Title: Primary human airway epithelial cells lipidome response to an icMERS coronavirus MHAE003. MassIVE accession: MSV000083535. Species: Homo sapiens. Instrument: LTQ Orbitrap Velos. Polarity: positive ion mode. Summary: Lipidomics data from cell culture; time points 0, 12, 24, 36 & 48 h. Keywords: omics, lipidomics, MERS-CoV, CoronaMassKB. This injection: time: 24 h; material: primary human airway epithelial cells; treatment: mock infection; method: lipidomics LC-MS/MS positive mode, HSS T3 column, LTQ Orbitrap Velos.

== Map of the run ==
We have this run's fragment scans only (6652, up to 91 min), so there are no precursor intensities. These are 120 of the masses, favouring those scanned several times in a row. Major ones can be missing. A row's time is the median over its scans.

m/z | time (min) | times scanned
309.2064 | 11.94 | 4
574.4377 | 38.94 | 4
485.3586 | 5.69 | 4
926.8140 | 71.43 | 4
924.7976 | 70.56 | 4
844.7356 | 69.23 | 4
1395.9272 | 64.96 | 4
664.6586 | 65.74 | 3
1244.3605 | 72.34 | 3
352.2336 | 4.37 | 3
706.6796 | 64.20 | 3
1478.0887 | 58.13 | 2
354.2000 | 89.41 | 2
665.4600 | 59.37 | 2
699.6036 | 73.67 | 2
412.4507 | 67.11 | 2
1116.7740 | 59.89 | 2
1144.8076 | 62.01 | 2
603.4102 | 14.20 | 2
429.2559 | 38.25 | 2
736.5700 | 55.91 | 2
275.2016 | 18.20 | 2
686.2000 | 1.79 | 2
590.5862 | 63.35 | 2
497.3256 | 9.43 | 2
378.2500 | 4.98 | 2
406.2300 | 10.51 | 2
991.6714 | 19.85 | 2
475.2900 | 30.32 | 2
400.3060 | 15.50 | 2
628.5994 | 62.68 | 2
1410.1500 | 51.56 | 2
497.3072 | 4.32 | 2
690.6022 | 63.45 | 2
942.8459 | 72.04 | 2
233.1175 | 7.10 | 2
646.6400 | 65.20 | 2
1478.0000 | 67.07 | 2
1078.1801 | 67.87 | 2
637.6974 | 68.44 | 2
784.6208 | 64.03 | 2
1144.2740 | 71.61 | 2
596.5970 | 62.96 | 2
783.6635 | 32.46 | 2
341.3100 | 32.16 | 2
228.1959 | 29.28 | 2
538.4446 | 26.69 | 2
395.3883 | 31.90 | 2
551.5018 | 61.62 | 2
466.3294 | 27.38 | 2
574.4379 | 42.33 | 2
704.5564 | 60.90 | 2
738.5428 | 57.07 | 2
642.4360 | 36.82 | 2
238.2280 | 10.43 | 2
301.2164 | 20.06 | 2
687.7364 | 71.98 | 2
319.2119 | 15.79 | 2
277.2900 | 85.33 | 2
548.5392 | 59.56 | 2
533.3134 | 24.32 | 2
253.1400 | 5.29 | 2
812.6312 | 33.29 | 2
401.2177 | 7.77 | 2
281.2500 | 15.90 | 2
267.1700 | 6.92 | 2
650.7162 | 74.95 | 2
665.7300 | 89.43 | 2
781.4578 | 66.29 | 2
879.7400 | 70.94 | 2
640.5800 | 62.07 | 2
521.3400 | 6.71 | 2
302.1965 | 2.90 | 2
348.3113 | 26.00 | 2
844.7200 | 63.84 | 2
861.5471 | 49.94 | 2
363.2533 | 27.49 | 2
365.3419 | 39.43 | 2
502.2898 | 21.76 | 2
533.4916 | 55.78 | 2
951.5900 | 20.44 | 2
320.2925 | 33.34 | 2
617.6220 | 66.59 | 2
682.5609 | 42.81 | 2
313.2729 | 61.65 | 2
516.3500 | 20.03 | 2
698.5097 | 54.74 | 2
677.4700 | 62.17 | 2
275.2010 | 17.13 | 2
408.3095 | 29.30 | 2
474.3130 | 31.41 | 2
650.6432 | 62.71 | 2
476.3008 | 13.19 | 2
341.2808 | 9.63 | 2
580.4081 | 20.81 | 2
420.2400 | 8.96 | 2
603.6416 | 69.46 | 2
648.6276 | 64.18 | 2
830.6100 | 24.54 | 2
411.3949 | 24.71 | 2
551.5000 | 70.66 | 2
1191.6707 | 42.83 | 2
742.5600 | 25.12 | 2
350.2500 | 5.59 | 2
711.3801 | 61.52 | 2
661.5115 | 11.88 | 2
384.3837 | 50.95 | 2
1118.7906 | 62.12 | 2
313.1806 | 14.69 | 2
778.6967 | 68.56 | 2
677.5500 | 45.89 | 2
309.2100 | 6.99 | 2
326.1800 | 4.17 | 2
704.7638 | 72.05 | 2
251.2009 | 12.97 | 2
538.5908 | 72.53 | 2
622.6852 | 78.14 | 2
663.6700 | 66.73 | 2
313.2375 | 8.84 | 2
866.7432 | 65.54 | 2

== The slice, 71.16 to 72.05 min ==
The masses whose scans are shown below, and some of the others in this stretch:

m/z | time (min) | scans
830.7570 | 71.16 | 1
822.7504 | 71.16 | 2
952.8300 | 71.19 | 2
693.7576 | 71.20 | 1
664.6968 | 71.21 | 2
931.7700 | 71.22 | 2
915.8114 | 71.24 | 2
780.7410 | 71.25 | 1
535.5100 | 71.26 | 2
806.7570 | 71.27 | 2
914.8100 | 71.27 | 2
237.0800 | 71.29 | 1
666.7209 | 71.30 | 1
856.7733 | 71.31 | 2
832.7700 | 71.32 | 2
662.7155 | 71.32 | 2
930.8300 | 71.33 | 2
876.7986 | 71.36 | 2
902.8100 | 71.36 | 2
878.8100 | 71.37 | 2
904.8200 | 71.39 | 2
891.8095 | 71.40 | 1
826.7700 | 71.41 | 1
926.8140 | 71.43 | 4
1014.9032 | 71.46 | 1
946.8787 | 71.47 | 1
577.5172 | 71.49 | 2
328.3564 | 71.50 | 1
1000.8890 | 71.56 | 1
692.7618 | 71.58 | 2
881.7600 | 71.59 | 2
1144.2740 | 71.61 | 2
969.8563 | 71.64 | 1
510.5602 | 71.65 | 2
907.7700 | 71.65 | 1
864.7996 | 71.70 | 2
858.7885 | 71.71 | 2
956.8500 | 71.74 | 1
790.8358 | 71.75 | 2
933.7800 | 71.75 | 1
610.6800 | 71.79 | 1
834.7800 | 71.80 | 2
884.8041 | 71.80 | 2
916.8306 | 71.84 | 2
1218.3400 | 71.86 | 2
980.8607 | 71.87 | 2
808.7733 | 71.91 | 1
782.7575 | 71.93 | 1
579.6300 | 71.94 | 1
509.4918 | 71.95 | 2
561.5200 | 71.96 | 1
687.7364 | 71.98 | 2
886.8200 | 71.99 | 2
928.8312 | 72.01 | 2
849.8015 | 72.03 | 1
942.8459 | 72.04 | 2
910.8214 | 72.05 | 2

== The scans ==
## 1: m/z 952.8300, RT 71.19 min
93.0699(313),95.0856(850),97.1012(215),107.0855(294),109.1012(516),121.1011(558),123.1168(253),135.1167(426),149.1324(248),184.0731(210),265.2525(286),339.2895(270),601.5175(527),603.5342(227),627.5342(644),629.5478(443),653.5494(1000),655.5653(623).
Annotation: [M+NH4]+ of TG 58:6, C61H106O6 (rule-based lipid annotation).
Annotated peaks:
93.0699: C7H9+
95.0856: C7H11+
97.1012: C7H13+
107.0855: C8H11+
109.1012: C8H13+
121.1011: C9H13+
123.1168: C9H15+
135.1167: C10H15+
149.1324: C11H17+
265.2525: C18H33O+
339.2895: C21H39O3+
601.5175: C39H69O4+
603.5342: C39H71O4+
627.5342: C41H71O4+
629.5478: C41H73O4+
653.5494: C43H73O4+
655.5653: C43H75O4+

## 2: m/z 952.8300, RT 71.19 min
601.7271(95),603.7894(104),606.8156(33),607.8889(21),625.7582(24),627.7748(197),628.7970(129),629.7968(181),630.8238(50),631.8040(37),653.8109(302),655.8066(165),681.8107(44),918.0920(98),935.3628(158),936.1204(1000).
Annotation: Best ion formula, uncertain: C61H110NO6+. Some main peaks are unassigned, so the spectrum may be mixed.

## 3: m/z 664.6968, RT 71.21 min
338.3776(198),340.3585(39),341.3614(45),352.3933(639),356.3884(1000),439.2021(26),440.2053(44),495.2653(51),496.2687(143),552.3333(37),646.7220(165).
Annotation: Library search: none. Tentative formulas, best first: C44H90NO2+ 0.86. If C44H90NO2+: assigned ions: 356.3884 C23H50NO+, 352.3933 C24H50N+, 338.3776 C23H48N+.

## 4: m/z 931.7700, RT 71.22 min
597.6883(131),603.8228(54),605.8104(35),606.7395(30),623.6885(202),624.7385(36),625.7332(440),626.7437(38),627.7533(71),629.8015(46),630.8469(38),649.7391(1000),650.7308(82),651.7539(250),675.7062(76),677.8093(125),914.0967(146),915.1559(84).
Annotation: Composition C59H104NaO6+; not identified further. This scan alone may not settle the call.

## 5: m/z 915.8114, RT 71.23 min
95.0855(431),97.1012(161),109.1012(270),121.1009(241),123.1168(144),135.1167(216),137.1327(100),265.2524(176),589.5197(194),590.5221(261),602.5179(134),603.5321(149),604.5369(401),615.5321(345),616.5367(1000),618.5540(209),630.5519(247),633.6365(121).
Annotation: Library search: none. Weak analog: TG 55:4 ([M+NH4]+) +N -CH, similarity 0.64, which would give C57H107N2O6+. Formula: undetermined. Small ions: 137.1327 C10H17+, 135.1167 C10H15+, 123.1168 C9H15+, 121.1009 C9H13+, 109.1012 C8H13+, 97.1012 C7H13+, 95.0855 C7H11+.

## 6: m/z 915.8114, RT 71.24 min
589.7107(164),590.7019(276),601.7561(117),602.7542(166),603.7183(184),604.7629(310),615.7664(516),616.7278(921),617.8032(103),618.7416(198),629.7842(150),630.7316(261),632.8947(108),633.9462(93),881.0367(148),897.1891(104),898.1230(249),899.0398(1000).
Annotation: Best ion formula, uncertain: C58H108NO6+. The selected precursor is its M+1 isotope peak.

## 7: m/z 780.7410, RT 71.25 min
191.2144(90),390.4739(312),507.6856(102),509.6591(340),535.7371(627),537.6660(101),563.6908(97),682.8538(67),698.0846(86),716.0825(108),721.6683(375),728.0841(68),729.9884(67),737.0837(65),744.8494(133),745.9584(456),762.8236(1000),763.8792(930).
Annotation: Best ion formula, uncertain: C49H98NO5+. This scan alone may not settle the call.

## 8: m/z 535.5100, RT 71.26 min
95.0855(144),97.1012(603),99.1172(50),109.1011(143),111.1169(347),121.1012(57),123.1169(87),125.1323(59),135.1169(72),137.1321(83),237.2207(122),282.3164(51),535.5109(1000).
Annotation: Best ion formula, uncertain: C35H67O3+. Confidence 0.58.
Annotated peaks:
95.0855: C7H11+
97.1012: C7H13+
99.1172: C7H15+
109.1011: C8H13+
111.1169: C8H15+
121.1012: C9H13+
123.1169: C9H15+
125.1323: C9H17+
135.1169: C10H15+
137.1321: C10H17+
237.2207: C16H29O+
535.5109: C35H67O3+ precursor

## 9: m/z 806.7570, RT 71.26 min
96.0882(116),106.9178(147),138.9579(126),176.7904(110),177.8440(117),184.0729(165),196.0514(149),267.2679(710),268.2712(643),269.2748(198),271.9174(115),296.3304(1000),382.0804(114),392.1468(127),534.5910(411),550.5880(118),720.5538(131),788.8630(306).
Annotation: Best ion formula, uncertain: C51H100NO5+. This scan alone may not settle the call.

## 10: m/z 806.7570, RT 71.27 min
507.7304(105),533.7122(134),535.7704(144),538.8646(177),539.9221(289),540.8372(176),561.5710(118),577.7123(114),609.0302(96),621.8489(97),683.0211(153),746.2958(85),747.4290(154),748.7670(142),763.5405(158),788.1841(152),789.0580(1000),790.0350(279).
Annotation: Best ion formula, uncertain: C51H100NO5+. This scan alone may not settle the call.

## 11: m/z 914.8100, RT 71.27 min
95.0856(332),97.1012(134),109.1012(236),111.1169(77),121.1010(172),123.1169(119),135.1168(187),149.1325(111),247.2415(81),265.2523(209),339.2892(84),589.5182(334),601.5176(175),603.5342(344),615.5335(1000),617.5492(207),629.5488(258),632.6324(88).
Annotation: Best ion formula, uncertain: C58H108NO6+.
Annotated peaks:
95.0856: C7H11+
97.1012: C7H13+
109.1012: C8H13+
111.1169: C8H15+
121.1010: C9H13+
123.1169: C9H15+
135.1168: C10H15+
149.1325: C11H17+
247.2415: C18H31+
265.2523: C18H33O+
339.2892: C21H39O3+
589.5182: C38H69O4+
601.5176: C39H69O4+
603.5342: C39H71O4+
615.5335: C40H71O4+
617.5492: C40H73O4+
629.5488: C41H73O4+
632.6324: C42H82NO2+

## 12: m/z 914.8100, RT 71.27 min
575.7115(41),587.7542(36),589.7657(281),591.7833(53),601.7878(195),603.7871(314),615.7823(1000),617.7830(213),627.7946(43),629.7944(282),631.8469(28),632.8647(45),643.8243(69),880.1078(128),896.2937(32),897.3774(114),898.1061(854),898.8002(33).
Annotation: Best ion formula, uncertain: C58H108NO6+. This scan alone may not settle the call.

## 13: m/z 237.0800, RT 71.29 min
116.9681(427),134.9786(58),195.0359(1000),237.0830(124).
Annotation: Likely inorganic or metal-containing ion. Confidence 0.93.

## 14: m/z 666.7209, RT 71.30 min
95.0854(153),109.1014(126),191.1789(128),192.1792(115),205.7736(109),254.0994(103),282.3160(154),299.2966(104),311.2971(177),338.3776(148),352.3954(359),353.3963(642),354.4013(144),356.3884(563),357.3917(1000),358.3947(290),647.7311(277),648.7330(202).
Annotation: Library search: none. Formula: undetermined. Small ions: 109.1014 C8H13+, 95.0854 C7H11+.

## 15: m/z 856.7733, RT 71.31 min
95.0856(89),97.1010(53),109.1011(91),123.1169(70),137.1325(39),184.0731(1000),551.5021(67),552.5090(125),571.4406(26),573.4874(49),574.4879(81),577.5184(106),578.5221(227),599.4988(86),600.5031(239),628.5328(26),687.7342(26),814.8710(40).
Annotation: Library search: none. Formula: undetermined. Small ions: 123.1169 C9H15+, 109.1011 C8H13+, 97.1010 C7H13+, 95.0856 C7H11+.

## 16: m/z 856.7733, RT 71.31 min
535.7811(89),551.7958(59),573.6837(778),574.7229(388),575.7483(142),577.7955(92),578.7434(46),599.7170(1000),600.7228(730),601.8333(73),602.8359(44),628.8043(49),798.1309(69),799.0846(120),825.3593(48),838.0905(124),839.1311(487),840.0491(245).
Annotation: Best ion formula, uncertain: C55H102NO5+. This scan alone may not settle the call.

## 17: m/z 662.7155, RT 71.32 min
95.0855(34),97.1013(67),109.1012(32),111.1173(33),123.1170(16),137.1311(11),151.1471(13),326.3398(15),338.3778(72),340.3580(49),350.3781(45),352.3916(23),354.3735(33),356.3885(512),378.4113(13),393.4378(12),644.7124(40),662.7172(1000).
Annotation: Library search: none. Tentative formulas, best first: C45H92NO+ 0.50. Small ions: 111.1173 C8H15+, 109.1012 C8H13+, 97.1013 C7H13+, 95.0855 C7H11+.

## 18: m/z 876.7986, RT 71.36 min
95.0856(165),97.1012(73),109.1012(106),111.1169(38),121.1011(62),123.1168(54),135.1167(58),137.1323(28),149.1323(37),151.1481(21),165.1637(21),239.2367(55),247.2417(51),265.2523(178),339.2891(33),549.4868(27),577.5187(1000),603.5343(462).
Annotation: Level 3: TG 52:2 | C55H102O6 | [M+NH4]+. Sum composition; the individual chains are not resolved.
Annotated peaks:
95.0856: C7H11+
97.1012: C7H13+
109.1012: C8H13+
121.1011: C9H13+
123.1168: C9H15+
135.1167: C10H15+
239.2367: C16H31O+
247.2417: C18H31+
265.2523: C18H33O+
577.5187: C37H69O4+
603.5343: C39H71O4+

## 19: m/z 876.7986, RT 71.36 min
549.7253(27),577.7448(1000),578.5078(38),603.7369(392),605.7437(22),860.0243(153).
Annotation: Best ion formula, uncertain: C55H106NO6+.

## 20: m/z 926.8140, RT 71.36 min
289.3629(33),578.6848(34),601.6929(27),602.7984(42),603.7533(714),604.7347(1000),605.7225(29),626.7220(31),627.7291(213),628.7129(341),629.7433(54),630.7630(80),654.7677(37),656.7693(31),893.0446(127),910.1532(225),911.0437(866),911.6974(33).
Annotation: Best ion formula, uncertain: C59H108NO6+.

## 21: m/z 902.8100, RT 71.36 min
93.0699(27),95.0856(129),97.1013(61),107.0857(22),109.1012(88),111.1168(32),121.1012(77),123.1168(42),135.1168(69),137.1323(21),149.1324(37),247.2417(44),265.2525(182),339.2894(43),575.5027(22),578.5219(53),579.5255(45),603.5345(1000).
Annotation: Ion C57H108NO6+, likely [M+NH4]+ of C57H104O6; structure open. This scan alone may not settle the call. Confidence 0.76.
Annotated peaks:
95.0856: C7H11+
97.1013: C7H13+
109.1012: C8H13+
121.1012: C9H13+
123.1168: C9H15+
135.1168: C10H15+
247.2417: C18H31+
265.2525: C18H33O+
339.2894: C21H39O3+
603.5345: C39H71O4+

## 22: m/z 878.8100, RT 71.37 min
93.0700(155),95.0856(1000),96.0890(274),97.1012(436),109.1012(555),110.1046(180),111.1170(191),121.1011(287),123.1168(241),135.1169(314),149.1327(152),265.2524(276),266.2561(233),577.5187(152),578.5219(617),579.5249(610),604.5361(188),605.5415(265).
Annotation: Best ion formula, uncertain: C55H106NO6+. The selected precursor is its M+2 isotope peak. Confidence 0.58.

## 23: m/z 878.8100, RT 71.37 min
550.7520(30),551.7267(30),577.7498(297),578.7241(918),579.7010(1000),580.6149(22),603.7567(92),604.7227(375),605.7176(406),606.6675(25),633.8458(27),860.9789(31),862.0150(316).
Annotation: Best ion formula, uncertain: C55H106NO6+. The selected precursor is its M+2 isotope peak.

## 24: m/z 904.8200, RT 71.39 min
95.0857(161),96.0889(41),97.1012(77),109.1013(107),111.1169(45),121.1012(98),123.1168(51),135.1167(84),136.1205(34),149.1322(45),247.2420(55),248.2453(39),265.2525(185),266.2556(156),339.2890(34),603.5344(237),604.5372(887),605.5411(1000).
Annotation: Best ion formula, uncertain: C57H108NO6+. The selected precursor is its M+2 isotope peak. Confidence 0.78.

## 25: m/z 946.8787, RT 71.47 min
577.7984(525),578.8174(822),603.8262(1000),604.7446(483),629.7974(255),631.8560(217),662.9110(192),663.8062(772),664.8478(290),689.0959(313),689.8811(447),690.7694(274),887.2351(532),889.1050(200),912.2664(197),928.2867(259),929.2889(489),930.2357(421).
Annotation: Best ion formula, uncertain: C60H116NO6+.

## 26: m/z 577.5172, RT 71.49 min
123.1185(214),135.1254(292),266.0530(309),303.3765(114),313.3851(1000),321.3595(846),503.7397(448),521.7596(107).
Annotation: Composition C37H69O4+; not identified further. This scan alone may not settle the call.

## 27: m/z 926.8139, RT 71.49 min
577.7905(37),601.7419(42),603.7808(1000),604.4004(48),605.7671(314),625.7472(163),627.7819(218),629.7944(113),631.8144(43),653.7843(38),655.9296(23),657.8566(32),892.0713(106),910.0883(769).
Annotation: Best ion formula, uncertain: C59H108NO6+. This scan alone may not settle the call.

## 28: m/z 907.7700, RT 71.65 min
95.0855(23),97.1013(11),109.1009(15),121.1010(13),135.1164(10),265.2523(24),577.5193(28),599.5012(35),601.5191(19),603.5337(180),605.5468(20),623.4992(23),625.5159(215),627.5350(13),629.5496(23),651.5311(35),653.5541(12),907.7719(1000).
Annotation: Best ion formula, uncertain: C57H104NaO6+.
Annotated peaks:
95.0855: C7H11+
97.1013: C7H13+
109.1009: C8H13+
121.1010: C9H13+
135.1164: C10H15+
623.4992: C39H68NaO4+
651.5311: C41H72NaO4+
653.5541: C43H73O4+
907.7719: C57H104NaO6+ precursor

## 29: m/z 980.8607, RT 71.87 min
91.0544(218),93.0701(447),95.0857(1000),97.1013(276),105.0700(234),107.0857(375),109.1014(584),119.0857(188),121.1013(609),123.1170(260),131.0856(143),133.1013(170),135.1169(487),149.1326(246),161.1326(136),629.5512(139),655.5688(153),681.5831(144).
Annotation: Ion C63H114NO6+, likely [M+NH4]+ of C63H110O6; structure open. Confidence 0.94. Class: Glycerolipids.
Annotated peaks:
91.0544: C7H7+
93.0701: C7H9+
95.0857: C7H11+
97.1013: C7H13+
105.0700: C8H9+
107.0857: C8H11+
109.1014: C8H13+
119.0857: C9H11+
121.1013: C9H13+
123.1170: C9H15+
131.0856: C10H11+
133.1013: C10H13+
135.1169: C10H15+
149.1326: C11H17+
161.1326: C12H17+
629.5512: C41H73O4+
655.5688: C43H75O4+
681.5831: C45H77O4+

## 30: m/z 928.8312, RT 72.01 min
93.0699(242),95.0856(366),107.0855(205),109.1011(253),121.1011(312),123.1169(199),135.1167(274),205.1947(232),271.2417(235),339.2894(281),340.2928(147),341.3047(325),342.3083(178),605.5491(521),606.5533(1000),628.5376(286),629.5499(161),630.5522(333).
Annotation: Level 3: TG 56:4 | C59H106O6 | [M+NH4]+.
Annotated peaks:
93.0699: C7H9+
95.0856: C7H11+
107.0855: C8H11+
109.1011: C8H13+
121.1011: C9H13+
123.1169: C9H15+
135.1167: C10H15+
205.1947: C15H25+
271.2417: C20H31+
339.2894: C21H39O3+
341.3047: C21H41O3+
605.5491: C39H73O4+
629.5499: C41H73O4+

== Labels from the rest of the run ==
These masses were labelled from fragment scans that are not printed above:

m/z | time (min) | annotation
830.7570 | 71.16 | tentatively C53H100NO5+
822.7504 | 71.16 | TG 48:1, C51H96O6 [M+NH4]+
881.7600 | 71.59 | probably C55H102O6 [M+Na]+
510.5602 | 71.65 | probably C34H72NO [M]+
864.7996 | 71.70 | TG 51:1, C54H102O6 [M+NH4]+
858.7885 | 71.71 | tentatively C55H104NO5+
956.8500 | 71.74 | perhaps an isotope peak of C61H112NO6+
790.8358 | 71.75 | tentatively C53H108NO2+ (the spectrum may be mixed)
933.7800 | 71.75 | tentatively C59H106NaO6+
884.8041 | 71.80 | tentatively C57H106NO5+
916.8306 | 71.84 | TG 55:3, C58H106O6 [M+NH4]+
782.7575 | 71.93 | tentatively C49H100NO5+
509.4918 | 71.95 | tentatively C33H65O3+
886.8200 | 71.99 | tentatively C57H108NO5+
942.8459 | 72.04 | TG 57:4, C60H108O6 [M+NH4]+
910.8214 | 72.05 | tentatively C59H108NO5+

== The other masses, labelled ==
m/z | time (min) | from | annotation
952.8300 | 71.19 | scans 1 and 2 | TG 58:6, C61H106O6 [M+NH4]+
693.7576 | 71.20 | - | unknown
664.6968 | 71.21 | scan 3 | unknown
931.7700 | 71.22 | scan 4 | probably C59H104NaO6+
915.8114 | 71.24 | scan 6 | perhaps an isotope peak of C58H108NO6+
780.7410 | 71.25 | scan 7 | tentatively C49H98NO5+
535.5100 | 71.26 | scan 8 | tentatively C35H67O3+
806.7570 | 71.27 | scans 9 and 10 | tentatively C51H100NO5+
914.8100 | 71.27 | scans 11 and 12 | tentatively C58H108NO6+
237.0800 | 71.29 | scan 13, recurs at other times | probably an inorganic or metal-containing ion (perhaps background, or a peak's tail)
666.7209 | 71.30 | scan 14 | unknown
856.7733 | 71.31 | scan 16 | tentatively C55H102NO5+
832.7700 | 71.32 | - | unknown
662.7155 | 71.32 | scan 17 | unknown
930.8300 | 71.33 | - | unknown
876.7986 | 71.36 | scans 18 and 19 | TG 52:2, C55H102O6 [M+NH4]+
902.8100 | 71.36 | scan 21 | probably C57H104O6 [M+NH4]+
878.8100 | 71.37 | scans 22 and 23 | perhaps an isotope peak of C55H106NO6+
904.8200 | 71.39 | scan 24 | perhaps an isotope peak of C57H108NO6+
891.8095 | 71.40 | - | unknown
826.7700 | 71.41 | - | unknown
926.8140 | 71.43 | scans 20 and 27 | tentatively C59H108NO6+
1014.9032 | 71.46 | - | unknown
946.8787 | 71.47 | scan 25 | tentatively C60H116NO6+
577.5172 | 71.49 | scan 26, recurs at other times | probably C37H69O4+ (perhaps background, or a peak's tail)
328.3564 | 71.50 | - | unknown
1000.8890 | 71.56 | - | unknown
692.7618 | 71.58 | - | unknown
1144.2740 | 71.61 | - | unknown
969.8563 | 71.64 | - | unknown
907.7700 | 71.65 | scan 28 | tentatively C57H104NaO6+
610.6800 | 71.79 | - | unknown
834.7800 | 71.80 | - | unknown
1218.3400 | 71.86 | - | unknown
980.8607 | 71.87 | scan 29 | probably C63H110O6 [M+NH4]+
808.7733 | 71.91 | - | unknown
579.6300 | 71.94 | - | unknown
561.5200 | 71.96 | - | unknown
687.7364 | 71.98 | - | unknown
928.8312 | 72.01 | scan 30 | TG 56:4, C59H106O6 [M+NH4]+
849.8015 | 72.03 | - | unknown